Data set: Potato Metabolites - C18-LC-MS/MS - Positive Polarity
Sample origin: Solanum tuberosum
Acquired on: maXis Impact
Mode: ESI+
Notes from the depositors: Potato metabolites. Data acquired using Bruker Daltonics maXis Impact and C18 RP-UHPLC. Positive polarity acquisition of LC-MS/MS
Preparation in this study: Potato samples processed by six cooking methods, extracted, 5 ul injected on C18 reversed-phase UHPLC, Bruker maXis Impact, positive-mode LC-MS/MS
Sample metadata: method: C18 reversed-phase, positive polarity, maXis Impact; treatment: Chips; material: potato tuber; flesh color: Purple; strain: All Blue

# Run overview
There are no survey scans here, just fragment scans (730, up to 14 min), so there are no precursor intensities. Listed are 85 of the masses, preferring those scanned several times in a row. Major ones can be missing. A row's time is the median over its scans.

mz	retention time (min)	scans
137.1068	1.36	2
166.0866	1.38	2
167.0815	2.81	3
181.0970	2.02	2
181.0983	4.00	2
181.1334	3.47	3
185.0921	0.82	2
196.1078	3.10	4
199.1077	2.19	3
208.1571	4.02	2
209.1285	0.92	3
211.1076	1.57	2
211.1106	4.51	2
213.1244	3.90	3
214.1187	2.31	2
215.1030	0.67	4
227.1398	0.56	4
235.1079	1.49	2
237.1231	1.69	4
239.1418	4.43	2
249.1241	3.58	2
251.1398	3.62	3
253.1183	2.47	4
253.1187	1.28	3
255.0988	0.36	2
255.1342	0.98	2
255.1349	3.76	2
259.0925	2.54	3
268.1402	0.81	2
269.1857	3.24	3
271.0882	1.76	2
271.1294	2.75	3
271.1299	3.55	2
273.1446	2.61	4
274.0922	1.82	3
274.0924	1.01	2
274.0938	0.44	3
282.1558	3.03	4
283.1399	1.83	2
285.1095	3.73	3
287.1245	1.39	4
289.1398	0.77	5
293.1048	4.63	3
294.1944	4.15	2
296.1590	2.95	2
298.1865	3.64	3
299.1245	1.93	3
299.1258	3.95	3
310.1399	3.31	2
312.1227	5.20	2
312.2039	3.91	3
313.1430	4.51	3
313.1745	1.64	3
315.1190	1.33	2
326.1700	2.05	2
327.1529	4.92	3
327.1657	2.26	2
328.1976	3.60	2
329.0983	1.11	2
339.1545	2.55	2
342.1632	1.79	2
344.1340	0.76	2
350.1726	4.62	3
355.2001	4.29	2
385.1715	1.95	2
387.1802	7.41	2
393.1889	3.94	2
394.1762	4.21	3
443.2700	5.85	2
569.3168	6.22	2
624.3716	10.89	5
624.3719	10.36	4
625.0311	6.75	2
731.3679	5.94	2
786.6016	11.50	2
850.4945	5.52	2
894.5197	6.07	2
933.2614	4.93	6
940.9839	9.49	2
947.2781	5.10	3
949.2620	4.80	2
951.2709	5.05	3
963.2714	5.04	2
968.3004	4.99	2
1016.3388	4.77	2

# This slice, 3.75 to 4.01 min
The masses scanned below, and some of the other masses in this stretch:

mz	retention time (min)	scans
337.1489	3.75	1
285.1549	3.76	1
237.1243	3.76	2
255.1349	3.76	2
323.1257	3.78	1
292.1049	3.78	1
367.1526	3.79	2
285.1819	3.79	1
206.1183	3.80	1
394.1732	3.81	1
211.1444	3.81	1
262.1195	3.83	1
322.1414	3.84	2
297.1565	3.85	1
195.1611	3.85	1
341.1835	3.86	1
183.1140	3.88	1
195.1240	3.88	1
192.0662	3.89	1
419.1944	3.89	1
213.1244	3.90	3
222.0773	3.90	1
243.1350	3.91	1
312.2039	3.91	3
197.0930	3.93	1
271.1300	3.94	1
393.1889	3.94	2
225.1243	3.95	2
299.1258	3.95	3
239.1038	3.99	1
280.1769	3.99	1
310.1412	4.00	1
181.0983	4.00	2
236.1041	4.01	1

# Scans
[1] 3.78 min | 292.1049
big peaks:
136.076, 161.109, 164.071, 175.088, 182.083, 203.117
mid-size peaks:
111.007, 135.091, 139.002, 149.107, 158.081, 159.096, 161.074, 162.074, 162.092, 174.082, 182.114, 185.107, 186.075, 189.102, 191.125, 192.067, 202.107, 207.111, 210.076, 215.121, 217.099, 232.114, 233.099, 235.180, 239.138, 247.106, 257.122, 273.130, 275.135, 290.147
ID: Ion formula probably C11H18NO8+. A better scan would help confirm this. Some main peaks are unassigned, so the spectrum may be mixed.

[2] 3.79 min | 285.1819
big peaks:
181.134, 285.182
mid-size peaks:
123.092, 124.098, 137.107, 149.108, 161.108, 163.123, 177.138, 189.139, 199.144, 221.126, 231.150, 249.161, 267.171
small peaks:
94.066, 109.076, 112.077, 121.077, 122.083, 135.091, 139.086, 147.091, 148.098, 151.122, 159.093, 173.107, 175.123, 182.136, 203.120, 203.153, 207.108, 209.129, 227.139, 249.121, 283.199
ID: The ion is C14H25N2O4+.
Peak assignments:
  109.076 C6H9N2+
  112.077 C6H10NO+
  122.083 C7H10N2+•
  123.092 C7H11N2+
  135.091 C8H11N2+
  137.107 C8H13N2+
  139.086 C7H11N2O+
  147.091 C9H11N2+
  148.098 C6H14NO3+
  149.108 C9H13N2+
  151.122 C9H15N2+
  163.123 C10H15N2+
  173.107 C11H13N2+
  175.123 C11H15N2+
  177.138 C11H17N2+
  181.134 C10H17N2O+
  189.139 C12H17N2+
  199.144 C10H19N2O2+
  203.153 C13H19N2+
  209.129 C11H17N2O2+
  227.139 C11H19N2O3+
  231.150 C14H19N2O+
  249.161 C14H21N2O2+
  267.171 C14H23N2O3+
  285.182 C14H25N2O4+ precursor

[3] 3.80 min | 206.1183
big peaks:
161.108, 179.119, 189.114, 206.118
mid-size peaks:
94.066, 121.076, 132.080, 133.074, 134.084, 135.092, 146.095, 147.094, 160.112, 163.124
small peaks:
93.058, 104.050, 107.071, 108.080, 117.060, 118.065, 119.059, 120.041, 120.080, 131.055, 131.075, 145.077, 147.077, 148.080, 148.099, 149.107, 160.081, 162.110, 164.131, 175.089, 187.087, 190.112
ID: C12H16NO2+; most likely C12H15NO2 as [M+H]+. No structure assigned. Some main peaks are unassigned, so the spectrum may be mixed.

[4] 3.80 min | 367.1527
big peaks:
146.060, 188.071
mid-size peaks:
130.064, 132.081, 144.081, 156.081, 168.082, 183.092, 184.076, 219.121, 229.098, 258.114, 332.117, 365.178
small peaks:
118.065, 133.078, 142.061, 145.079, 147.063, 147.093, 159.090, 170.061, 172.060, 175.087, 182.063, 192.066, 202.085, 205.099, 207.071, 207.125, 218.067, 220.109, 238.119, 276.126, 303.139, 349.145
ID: Tentative: 1-beta-D-Glucopyranosyl-L-tryptophan (C17H22N2O7, [M+H]+), OC(=O)C(N)Cc1cn(C2OC(CO)C(O)C(O)C2O)c2ccccc12, or a close isomer. Class: Nucleosides, nucleotides, and analogues / Nucleoside and nucleotide analogues.
Peak assignments:
  118.065 C8H8N+
  130.064 C9H8N+
  132.081 C9H10N+
  144.081 C10H10N+
  146.060 C9H8NO+
  156.081 C11H10N+
  170.061 C11H8NO+
  172.060 C7H10NO4+
  183.092 C12H11N2+
  184.076 C12H10NO+
  188.071 C11H10NO2+
  202.085 C12H12NO2+
  218.067 C8H12NO6+
  229.098 C13H13N2O2+
  258.114 C15H16NO3+

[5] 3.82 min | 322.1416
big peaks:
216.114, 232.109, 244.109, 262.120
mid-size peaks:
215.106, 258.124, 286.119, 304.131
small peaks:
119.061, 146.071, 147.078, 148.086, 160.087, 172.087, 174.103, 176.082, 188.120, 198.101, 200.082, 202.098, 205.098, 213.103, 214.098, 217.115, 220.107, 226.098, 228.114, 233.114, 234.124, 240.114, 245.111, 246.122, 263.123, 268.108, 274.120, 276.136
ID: C15H20N3O5+; most likely C15H19N3O5 as [M+H]+. No structure assigned.
Peak assignments:
  119.061 C7H7N2+
  146.071 C8H8N3+
  148.086 C8H10N3+
  160.087 C9H10N3+
  172.087 C10H10N3+
  174.103 C10H12N3+
  176.082 C9H10N3O+
  198.101 C12H12N3+
  200.082 C11H10N3O+
  202.098 C11H12N3O+
  205.098 C11H13N2O2+
  213.103 C13H13N2O+
  214.098 C12H12N3O+
  215.106 C14H15O2+
  220.107 C11H14N3O2+
  226.098 C13H12N3O+
  228.114 C13H14N3O+
  234.124 C12H16N3O2+
  240.114 C14H14N3O+
  246.122 C13H16N3O2+
  258.124 C14H16N3O2+
  268.108 C15H14N3O2+
  274.120 C14H16N3O3+
  276.136 C14H18N3O3+
  286.119 C15H16N3O3+
  304.131 C15H18N3O4+

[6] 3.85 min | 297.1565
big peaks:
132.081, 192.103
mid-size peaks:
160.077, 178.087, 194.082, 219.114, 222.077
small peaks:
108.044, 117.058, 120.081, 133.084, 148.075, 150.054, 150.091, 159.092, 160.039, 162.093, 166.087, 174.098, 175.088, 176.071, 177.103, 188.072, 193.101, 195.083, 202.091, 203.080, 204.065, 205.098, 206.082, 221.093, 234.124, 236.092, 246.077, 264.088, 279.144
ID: Small ions: 132.081 C9H10N+. Candidate ion formulas, none certain: C13H21N4O4+, score 0.28. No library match.

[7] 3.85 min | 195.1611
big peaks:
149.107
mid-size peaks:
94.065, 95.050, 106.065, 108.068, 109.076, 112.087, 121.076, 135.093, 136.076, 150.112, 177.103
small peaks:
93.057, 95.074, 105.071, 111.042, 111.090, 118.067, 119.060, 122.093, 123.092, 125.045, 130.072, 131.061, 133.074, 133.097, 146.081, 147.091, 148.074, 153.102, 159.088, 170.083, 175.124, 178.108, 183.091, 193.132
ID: Small ions: 123.092 C7H11N2+, 121.076 C7H9N2+, 109.076 C6H9N2+, 106.065 C7H8N+, 94.065 C6H8N+. No formula scored well. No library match.

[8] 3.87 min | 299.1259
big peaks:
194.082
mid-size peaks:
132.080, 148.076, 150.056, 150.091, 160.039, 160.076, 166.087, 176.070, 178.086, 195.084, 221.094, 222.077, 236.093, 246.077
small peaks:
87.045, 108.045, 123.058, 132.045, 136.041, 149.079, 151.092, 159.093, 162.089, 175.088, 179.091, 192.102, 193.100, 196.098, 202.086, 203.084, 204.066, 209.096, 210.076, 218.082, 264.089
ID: Ion formula probably C13H19N2O6+.
Peak assignments:
  87.045 C4H7O2+
  108.045 C6H6NO+
  132.045 C8H6NO+
  132.080 C9H10N+
  148.076 C9H10NO+
  150.056 C8H8NO2+
  150.091 C9H12NO+
  159.093 C10H11N2+
  160.039 C9H6NO2+
  160.076 C10H10NO+
  166.087 C9H12NO2+
  175.088 C10H11N2O+
  176.070 C10H10NO2+
  178.086 C10H12NO2+
  192.102 C11H14NO2+
  194.082 C10H12NO3+
  196.098 C10H14NO3+
  202.086 C12H12NO2+
  204.066 C11H10NO3+
  210.076 C10H12NO4+
  218.082 C12H12NO3+
  222.077 C11H12NO4+
  236.093 C12H14NO4+
  246.077 C13H12NO4+

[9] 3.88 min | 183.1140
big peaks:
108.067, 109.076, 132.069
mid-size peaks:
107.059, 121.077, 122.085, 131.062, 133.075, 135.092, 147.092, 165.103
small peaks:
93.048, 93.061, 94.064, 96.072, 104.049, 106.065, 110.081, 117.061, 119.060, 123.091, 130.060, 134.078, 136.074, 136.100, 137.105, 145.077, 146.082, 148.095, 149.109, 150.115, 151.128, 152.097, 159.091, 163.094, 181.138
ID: C9H15N2O2+; most likely C9H14N2O2 as [M+H]+. No structure assigned.
Peak assignments:
  94.064 C6H8N+
  104.049 C7H6N+
  106.065 C7H8N+
  108.067 C6H8N2+•
  109.076 C6H9N2+
  119.060 C7H7N2+
  121.077 C7H9N2+
  132.069 C8H8N2+•
  133.075 C8H9N2+
  135.092 C8H11N2+
  136.100 C8H12N2+•
  147.092 C9H11N2+
  165.103 C9H13N2O+

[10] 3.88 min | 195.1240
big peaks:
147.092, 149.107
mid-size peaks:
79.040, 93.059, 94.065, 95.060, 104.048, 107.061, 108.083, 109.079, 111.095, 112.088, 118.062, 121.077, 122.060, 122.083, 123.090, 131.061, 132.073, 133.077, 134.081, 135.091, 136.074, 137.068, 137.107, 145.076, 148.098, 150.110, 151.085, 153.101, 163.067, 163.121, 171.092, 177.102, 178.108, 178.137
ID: Small ions: 137.107 C8H13N2+, 135.091 C8H11N2+, 95.060 C5H7N2+, 94.065 C6H8N+. Candidate ion formulas, none certain: C9H15N4O+, score 0.30. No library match.

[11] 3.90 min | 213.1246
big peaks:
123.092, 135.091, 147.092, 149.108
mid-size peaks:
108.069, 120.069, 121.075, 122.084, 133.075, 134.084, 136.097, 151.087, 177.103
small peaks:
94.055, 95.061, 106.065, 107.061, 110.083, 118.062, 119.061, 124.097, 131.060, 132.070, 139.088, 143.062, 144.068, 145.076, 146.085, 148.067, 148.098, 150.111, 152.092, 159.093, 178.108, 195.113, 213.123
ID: C10H17N2O3+; most likely C10H16N2O3 as [M+H]+. No structure assigned. Class: Diazines.
Ranked candidates for C10H16N2O3 [M+H]+:
  0.13 4-(5,6-dimethylpyrazin-2-yl)butane-1,2,3-triol, Cc1ncc(CC(O)C(O)CO)nc1C
  0.06 Cc1cnc(C)c(CC(O)C(O)CO)n1 (in silico)
  0.03 Cc1cnc(CC(O)C(O)CO)c(C)n1 (in silico)
  0.78 other
Peak assignments:
  95.061 C5H7N2+
  106.065 C7H8N+
  107.061 C6H7N2+
  108.069 C6H8N2+•
  119.061 C7H7N2+
  120.069 C7H8N2+•
  121.075 C7H9N2+
  122.084 C7H10N2+•
  123.092 C7H11N2+
  131.060 C8H7N2+
  133.075 C8H9N2+
  134.084 C8H10N2+•
  135.091 C8H11N2+
  145.076 C9H9N2+
  147.092 C9H11N2+
  149.108 C9H13N2+
  151.087 C8H11N2O+
  159.093 C10H11N2+
  177.103 C10H13N2O+
  195.113 C10H15N2O2+
  213.123 C10H17N2O3+ precursor

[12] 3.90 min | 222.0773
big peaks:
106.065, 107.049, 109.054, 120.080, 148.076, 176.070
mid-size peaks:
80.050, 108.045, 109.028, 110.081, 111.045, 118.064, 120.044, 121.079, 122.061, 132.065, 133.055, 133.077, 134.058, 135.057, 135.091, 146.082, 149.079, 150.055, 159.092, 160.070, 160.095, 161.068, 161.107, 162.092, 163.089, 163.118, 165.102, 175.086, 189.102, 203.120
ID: C11H12NO4+; most likely C11H11NO4 as [M+H]+. No structure assigned.

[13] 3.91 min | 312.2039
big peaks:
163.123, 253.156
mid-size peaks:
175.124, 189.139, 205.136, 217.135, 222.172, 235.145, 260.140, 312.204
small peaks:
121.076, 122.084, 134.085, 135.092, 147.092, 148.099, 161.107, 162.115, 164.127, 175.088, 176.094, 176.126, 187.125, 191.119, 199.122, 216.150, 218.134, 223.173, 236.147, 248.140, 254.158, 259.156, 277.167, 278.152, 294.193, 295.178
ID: Ion formula probably C14H26N5O3+.
Peak assignments:
  135.092 C8H11N2+
  147.092 C9H11N2+
  161.107 C10H13N2+
  162.115 C10H14N2+•
  163.123 C10H15N2+
  175.124 C11H15N2+
  189.139 C12H17N2+
  191.119 C11H15N2O+
  217.135 C13H17N2O+
  222.172 C11H20N5+
  235.145 C13H19N2O2+
  253.156 C13H21N2O3+
  277.167 C14H21N4O2+
  295.178 C14H23N4O3+
  312.204 C14H26N5O3+ precursor

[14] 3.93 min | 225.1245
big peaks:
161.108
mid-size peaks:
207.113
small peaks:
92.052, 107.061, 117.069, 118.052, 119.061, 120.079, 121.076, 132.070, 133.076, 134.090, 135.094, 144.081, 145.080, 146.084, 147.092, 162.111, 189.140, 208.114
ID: C11H17N2O3+; most likely C11H16N2O3 as [M+H]+. No structure assigned.
Peak assignments:
  107.061 C6H7N2+
  147.092 C9H11N2+
  161.108 C10H13N2+
  207.113 C11H15N2O2+

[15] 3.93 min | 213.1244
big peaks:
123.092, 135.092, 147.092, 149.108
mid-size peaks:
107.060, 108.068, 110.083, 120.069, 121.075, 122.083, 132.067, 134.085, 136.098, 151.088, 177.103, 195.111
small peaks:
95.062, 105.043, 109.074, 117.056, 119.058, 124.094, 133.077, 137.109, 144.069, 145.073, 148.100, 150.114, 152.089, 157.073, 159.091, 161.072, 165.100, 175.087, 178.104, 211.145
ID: C10H17N2O3+; most likely C10H16N2O3 as [M+H]+. No structure assigned.
Ranked candidates for C10H16N2O3 [M+H]+:
  0.13 4-(5,6-dimethylpyrazin-2-yl)butane-1,2,3-triol, Cc1ncc(CC(O)C(O)CO)nc1C
  0.06 Cc1cnc(C)c(CC(O)C(O)CO)n1 (in silico)
  0.03 Cc1cnc(CC(O)C(O)CO)c(C)n1 (in silico)
  0.78 other
Peak assignments:
  107.060 C6H7N2+
  108.068 C6H8N2+•
  120.069 C7H8N2+•
  121.075 C7H9N2+
  122.083 C7H10N2+•
  123.092 C7H11N2+
  132.067 C5H10NO3+
  133.077 C8H9N2+
  134.085 C8H10N2+•
  135.092 C8H11N2+
  144.069 C9H8N2+•
  147.092 C9H11N2+
  149.108 C9H13N2+
  159.091 C10H11N2+
  161.072 C9H9N2O+
  177.103 C10H13N2O+
  195.111 C10H15N2O2+

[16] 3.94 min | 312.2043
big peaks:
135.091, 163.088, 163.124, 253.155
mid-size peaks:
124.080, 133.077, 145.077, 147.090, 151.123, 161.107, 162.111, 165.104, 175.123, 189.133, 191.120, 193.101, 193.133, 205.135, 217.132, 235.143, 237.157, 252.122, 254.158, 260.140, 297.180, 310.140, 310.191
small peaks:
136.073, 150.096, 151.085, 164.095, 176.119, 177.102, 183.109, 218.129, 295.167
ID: Ion formula probably C14H26N5O3+. Another ion of the same compound would help confirm this.
Peak assignments:
  133.077 C8H9N2+
  135.091 C8H11N2+
  136.073 C3H10N3O3+
  145.077 C9H9N2+
  147.090 C9H11N2+
  151.123 C9H15N2+
  161.107 C10H13N2+
  163.124 C10H15N2+
  164.095 C9H12N2O+•
  175.123 C11H15N2+
  176.119 C10H14N3+
  177.102 C10H13N2O+
  189.133 C7H17N4O2+
  193.133 C11H17N2O+
  205.135 C12H17N2O+
  218.129 C12H16N3O+
  235.143 C13H19N2O2+
  237.157 C11H19N5O+•
  252.122 C11H16N4O3+•
  253.155 C13H21N2O3+
  297.180 C13H23N5O3+•

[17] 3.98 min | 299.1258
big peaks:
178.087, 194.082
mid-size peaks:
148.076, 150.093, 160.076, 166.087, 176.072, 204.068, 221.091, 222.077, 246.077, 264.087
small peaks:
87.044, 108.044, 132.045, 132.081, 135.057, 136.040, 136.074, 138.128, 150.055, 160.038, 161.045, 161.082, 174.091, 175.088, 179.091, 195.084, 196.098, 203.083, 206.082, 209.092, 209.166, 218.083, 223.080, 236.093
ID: Ion formula probably C13H19N2O6+.
Peak assignments:
  87.044 C4H7O2+
  108.044 C6H6NO+
  132.045 C8H6NO+
  132.081 C9H10N+
  136.040 C7H6NO2+
  138.128 C9H16N+
  148.076 C9H10NO+
  150.055 C8H8NO2+
  160.038 C9H6NO2+
  160.076 C10H10NO+
  166.087 C9H12NO2+
  174.091 C11H12NO+
  175.088 C10H11N2O+
  176.072 C10H10NO2+
  178.087 C10H12NO2+
  194.082 C10H12NO3+
  196.098 C10H14NO3+
  206.082 C11H12NO3+
  209.092 C10H13N2O3+
  221.091 C11H13N2O3+
  222.077 C11H12NO4+
  236.093 C12H14NO4+
  246.077 C13H12NO4+
  264.087 C13H14NO5+

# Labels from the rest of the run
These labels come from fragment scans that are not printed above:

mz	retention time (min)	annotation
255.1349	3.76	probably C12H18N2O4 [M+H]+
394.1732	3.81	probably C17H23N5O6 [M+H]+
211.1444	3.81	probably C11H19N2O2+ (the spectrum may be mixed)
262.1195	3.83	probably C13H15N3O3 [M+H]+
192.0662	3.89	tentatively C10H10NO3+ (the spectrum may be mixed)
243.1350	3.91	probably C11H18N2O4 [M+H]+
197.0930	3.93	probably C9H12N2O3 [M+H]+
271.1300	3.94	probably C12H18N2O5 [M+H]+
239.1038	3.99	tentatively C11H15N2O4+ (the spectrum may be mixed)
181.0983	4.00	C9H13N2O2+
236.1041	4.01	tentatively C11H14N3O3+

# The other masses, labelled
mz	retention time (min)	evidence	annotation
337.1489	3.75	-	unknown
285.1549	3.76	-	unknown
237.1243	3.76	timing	probably [M+H-H2O]+ of the molecule that gives 255.1349 (C12H18N2O4)
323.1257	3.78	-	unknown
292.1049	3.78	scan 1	tentatively C11H18NO8+ (the spectrum may be mixed)
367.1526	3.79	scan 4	tentatively 1-beta-D-Glucopyranosyl-L-tryptophan or an isomer, C17H22N2O7 [M+H]+
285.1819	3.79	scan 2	C14H25N2O4+
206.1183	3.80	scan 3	probably C12H15NO2 [M+H]+ (the spectrum may be mixed)
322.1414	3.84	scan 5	probably C15H19N3O5 [M+H]+
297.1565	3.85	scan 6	unknown
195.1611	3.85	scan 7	unknown
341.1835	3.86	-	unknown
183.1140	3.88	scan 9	probably C9H14N2O2 [M+H]+
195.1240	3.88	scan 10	unknown
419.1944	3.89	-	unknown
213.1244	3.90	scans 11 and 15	probably C10H16N2O3 [M+H]+
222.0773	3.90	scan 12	probably C11H11NO4 [M+H]+
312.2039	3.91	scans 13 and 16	tentatively C14H26N5O3+
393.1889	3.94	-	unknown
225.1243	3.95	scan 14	probably C11H16N2O3 [M+H]+
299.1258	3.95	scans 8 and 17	tentatively C13H19N2O6+
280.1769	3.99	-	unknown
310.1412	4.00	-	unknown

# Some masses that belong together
- At 3.76 min, 2 masses probably come from one molecule, C12H18N2O4: 255.1349 [M+H]+ and 237.1243 [M+H-H2O]+.